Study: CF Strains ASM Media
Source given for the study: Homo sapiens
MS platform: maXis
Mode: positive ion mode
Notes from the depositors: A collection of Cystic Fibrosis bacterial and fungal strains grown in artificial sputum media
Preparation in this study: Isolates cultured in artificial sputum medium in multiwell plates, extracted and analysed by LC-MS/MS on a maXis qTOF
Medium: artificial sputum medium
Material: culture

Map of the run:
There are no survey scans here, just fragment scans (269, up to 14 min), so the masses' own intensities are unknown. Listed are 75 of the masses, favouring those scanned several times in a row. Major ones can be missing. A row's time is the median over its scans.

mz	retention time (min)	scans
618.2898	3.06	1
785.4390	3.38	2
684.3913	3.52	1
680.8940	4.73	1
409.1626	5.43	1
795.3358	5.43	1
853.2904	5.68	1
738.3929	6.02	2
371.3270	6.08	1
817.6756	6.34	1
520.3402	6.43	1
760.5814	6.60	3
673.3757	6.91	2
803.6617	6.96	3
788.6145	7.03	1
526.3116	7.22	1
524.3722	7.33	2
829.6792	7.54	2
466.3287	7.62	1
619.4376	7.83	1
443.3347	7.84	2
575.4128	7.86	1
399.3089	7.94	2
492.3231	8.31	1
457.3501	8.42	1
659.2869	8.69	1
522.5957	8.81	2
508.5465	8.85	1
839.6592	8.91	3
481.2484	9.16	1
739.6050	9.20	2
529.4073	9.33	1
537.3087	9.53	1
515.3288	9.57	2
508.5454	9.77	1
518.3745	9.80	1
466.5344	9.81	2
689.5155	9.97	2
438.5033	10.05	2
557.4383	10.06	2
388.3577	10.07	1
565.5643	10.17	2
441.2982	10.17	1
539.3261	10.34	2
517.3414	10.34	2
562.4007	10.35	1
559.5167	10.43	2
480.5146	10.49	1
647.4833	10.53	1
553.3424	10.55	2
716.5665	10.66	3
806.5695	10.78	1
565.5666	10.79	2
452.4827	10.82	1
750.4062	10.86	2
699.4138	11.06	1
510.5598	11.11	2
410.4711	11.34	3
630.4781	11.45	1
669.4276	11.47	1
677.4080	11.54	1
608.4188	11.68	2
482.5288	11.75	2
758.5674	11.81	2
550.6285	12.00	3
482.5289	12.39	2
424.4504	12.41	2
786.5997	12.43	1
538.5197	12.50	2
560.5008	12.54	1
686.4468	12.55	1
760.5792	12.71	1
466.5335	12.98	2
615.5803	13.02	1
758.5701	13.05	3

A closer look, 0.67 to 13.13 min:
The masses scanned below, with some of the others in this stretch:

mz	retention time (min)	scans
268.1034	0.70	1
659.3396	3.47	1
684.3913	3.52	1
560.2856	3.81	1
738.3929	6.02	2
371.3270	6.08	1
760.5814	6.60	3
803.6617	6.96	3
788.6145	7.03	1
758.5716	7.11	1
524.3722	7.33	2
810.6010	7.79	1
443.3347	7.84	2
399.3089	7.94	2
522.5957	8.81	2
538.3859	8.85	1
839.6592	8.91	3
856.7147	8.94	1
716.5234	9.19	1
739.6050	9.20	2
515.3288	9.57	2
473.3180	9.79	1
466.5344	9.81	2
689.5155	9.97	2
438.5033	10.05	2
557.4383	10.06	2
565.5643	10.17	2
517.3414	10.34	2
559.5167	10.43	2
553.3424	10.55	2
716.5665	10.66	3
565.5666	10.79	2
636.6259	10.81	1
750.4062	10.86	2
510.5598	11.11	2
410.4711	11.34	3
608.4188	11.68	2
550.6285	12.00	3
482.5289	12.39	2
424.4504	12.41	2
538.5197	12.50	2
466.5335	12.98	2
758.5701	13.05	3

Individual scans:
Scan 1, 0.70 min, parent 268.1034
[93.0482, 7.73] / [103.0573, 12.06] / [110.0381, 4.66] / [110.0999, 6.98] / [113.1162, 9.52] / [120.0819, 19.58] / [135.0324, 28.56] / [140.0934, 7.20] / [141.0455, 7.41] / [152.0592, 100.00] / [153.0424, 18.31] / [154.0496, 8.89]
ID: Ion C10H14N5O4+, likely [M+H]+ of C10H13N5O4; structure open.
Peak formulas, by exact mass: 120.0819 = C8H10N+; 140.0934 = C5H10N5+; 141.0455 = C9H5N2+; 154.0496 = C7H8NO3+

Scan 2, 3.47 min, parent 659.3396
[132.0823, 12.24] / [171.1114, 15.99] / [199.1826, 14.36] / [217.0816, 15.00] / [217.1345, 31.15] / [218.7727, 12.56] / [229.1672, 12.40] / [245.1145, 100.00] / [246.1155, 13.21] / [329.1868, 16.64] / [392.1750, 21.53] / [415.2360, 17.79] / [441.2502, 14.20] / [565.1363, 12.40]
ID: [M+H]+ of C32H46N6O9; probably CC(NC(=O)C(N)C(C)C)C(=O)N1CCCC1C(=O)NC(Cc1ccccc1)C(=O)N1CCCC1C(=O)NC(CCC(=O)O)C(=O)O or a near isomer. A better scan would help confirm this.
Peak formulas, by exact mass: 217.1345 = C13H17N2O+; 329.1868 = C19H25N2O3+

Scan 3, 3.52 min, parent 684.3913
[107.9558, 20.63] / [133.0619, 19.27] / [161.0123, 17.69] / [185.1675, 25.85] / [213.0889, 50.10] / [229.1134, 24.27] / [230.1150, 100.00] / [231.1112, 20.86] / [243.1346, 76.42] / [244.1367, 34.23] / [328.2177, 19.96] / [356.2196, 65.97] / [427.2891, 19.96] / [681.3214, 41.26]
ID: Ion C31H54N7O10+, likely [M+H]+ of C31H53N7O10; structure open. A better scan would help confirm this.
Peak formulas, by exact mass: 133.0619 = C4H9N2O3+; 213.0889 = C10H9N6+; 229.1134 = C5H17N4O6+; 328.2177 = C11H30N5O6+

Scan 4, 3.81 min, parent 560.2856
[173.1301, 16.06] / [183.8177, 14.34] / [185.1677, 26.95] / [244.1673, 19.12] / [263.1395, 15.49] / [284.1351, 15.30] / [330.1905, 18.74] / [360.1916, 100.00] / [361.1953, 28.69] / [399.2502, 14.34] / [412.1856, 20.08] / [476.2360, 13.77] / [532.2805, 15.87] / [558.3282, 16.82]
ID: No confident formula. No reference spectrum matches.

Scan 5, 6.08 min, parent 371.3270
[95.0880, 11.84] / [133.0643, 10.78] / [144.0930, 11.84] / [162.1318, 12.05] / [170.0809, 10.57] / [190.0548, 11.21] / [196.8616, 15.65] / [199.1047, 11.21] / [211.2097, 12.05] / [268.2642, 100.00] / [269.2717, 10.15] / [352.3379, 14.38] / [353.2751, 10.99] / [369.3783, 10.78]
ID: The ion is C21H43N2O3+.
Peak formulas, by exact mass: 133.0643 = C9H9O+; 170.0809 = C8H12NO3+; 268.2642 = C17H34NO+

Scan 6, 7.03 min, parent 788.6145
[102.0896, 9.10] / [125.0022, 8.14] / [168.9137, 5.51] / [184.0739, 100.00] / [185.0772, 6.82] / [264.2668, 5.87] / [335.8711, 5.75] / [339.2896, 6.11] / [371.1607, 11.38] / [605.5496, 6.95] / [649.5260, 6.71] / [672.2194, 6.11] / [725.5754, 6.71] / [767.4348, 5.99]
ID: [M+H]+ of PC 36:1, C44H86NO8P (rule-based lipid annotation). Only the total of carbons and double bonds is known.
Peak formulas, by exact mass: 184.0739 = C5H15NO4P+; 264.2668 = C18H34N+; 339.2896 = C21H39O3+; 371.1607 = C18H28O6P+; 605.5496 = C39H73O4+

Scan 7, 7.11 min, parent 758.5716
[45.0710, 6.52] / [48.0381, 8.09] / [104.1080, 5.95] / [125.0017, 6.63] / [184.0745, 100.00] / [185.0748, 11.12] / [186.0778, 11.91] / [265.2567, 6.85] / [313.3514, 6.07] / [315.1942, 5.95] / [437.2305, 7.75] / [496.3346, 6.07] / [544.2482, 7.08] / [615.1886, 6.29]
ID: [M+H]+ of PC 34:2, C42H80NO8P (rule-based lipid annotation).
Peak formulas, by exact mass: 45.0710 = C3H9+; 104.1080 = C5H14NO+; 437.2305 = C20H38O8P+

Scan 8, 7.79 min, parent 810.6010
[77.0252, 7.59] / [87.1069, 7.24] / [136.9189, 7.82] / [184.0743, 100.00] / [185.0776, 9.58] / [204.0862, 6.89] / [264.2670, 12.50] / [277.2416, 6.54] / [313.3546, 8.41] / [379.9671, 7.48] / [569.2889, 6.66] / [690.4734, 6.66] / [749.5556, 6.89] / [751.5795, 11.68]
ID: Fragments are those of a phosphatidylcholine. Mass fits PC 38:4, C46H84NO8P, as [M+H]+.
Peak formulas, by exact mass: 204.0862 = C8H14NO5+; 264.2670 = C18H34N+

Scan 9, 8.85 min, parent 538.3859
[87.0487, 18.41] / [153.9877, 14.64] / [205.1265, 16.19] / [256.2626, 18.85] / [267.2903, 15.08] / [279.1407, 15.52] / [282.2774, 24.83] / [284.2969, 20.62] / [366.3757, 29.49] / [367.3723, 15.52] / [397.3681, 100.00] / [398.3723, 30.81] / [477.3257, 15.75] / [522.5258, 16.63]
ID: LPE 22:0, C27H56NO7P, [M+H]+; lysophosphatidylethanolamine by its class-specific fragments.
Peak formulas, by exact mass: 256.2626 = C16H34NO+; 282.2774 = C18H36NO+; 284.2969 = C18H38NO+; 366.3757 = C24H48NO+; 397.3681 = C25H49O3+

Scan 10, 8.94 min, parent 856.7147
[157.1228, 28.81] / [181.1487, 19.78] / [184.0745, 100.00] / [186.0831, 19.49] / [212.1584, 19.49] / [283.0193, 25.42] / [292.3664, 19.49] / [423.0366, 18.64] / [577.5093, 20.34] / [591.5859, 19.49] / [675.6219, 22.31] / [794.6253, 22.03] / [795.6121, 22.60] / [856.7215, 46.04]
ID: [M+H]+ of PC O-42:2, C50H98NO7P (rule-based lipid annotation).
Peak formulas, by exact mass: 157.1228 = C9H17O2+; 856.7215 = C50H99NO7P+ precursor

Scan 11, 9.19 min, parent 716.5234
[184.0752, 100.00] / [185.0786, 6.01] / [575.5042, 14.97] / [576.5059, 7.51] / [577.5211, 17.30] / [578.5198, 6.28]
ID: The ion is C39H75NO8P+.
Peak formulas, by exact mass: 184.0752 = C12H10NO+; 575.5042 = C37H67O4+; 577.5211 = C37H69O4+

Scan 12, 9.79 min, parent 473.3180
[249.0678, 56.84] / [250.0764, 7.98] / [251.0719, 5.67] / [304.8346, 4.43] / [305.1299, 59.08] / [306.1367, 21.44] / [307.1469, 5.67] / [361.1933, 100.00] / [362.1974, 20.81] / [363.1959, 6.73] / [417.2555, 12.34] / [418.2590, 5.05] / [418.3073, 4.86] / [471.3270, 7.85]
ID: Ion C29H46O3P+, likely [M+H]+ of C29H45O3P; structure open.
Peak formulas, by exact mass: 305.1299 = C17H22O3P+; 307.1469 = C17H24O3P+; 361.1933 = C21H30O3P+; 417.2555 = C25H38O3P+
Ranked candidates for C29H45O3P [M+H]+: 25% CC(C)(C)c1ccc(OP(C)(=O)Oc2ccc(C(C)(C)C)cc2C(C)(C)C)c(C(C)(C)C)c1; 14% bis(2,4-ditert-butylphenyl) methyl phosphite, COP(Oc1ccc(C(C)(C)C)cc1C(C)(C)C)Oc1ccc(C(C)(C)C)cc1C(C)(C)C; 11% Cc1cc(C(C)(C)C)c(OP(O)Oc2ccc(C(C)(C)C)cc2C(C)(C)C)c(C(C)(C)C)c1; 50% none of these

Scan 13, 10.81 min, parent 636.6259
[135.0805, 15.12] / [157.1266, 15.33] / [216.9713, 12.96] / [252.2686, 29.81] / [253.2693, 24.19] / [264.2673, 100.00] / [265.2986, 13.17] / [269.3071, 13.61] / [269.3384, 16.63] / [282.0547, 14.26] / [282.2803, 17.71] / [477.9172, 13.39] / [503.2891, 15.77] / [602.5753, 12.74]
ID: Lipid: Cer 18:1;O2/23:0 (C41H81NO3, [M+H]+).
Peak formulas, by exact mass: 135.0805 = C9H11O+; 252.2686 = C17H34N+; 264.2673 = C18H34N+; 282.2803 = C18H36NO+

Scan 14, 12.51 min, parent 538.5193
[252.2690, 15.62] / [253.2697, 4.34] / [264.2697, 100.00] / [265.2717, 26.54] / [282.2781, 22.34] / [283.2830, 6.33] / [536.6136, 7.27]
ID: Fragments are those of a ceramide. Mass fits Cer 18:1;O2/16:0, C34H67NO3, as [M+H]+.
Peak formulas, by exact mass: 252.2690 = C17H34N+; 264.2697 = C18H34N+; 282.2781 = C18H36NO+

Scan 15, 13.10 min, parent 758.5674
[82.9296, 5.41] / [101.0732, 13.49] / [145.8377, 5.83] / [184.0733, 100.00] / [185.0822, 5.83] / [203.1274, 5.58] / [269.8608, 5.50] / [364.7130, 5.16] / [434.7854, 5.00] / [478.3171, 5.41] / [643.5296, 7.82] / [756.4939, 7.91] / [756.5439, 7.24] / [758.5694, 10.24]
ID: [M+H]+ of PC 34:2, C42H80NO8P.
Peak formulas, by exact mass: 184.0733 = C5H15NO4P+; 185.0822 = C9H13O4+; 203.1274 = C10H19O4+; 643.5296 = C41H71O5+; 758.5694 = C42H81NO8P+ precursor

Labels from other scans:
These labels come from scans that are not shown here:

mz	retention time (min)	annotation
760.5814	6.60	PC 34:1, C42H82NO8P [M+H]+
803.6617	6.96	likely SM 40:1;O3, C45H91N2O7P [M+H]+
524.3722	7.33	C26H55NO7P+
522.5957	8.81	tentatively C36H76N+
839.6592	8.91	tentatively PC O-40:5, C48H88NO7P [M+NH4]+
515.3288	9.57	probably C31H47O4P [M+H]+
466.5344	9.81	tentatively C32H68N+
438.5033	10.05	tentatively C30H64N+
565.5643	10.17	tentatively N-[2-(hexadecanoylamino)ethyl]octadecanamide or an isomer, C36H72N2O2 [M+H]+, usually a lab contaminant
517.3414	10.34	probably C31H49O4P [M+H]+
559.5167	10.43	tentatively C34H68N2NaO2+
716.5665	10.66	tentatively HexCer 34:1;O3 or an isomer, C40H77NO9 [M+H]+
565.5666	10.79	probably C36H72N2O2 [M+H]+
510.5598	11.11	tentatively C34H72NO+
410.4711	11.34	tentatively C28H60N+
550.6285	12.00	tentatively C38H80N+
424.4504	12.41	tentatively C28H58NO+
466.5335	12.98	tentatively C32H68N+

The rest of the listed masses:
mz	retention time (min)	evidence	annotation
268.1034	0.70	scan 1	probably C10H13N5O4 [M+H]+
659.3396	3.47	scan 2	likely CC(NC(=O)C(N)C(C)C)C(=O)N1CCCC1C(=O)NC(Cc1ccccc1)C(=O)N1CCCC1C(=O)NC(CCC(=O)O)C(=O)O or an isomer, C32H46N6O9 [M+H]+
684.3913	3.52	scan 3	probably C31H53N7O10 [M+H]+
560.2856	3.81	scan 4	unknown
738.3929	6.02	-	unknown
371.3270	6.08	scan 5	C21H43N2O3+
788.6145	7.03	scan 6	PC 36:1, C44H86NO8P [M+H]+
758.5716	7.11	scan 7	PC 34:2, C42H80NO8P [M+H]+
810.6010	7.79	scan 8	PC 38:4, C46H84NO8P [M+H]+
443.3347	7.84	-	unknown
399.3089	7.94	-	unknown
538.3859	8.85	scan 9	LPE 22:0, C27H56NO7P [M+H]+
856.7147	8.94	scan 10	PC O-42:2, C50H98NO7P [M+H]+
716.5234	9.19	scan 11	C39H75NO8P+
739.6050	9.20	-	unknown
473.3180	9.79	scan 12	probably C29H45O3P [M+H]+
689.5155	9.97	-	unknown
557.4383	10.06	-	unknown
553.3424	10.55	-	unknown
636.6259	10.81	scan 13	Cer 18:1;O2/23:0, C41H81NO3 [M+H]+
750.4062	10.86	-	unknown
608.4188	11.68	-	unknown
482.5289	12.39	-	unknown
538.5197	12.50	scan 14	Cer 18:1;O2/16:0, C34H67NO3 [M+H]+
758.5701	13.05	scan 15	PC 34:2, C42H80NO8P [M+H]+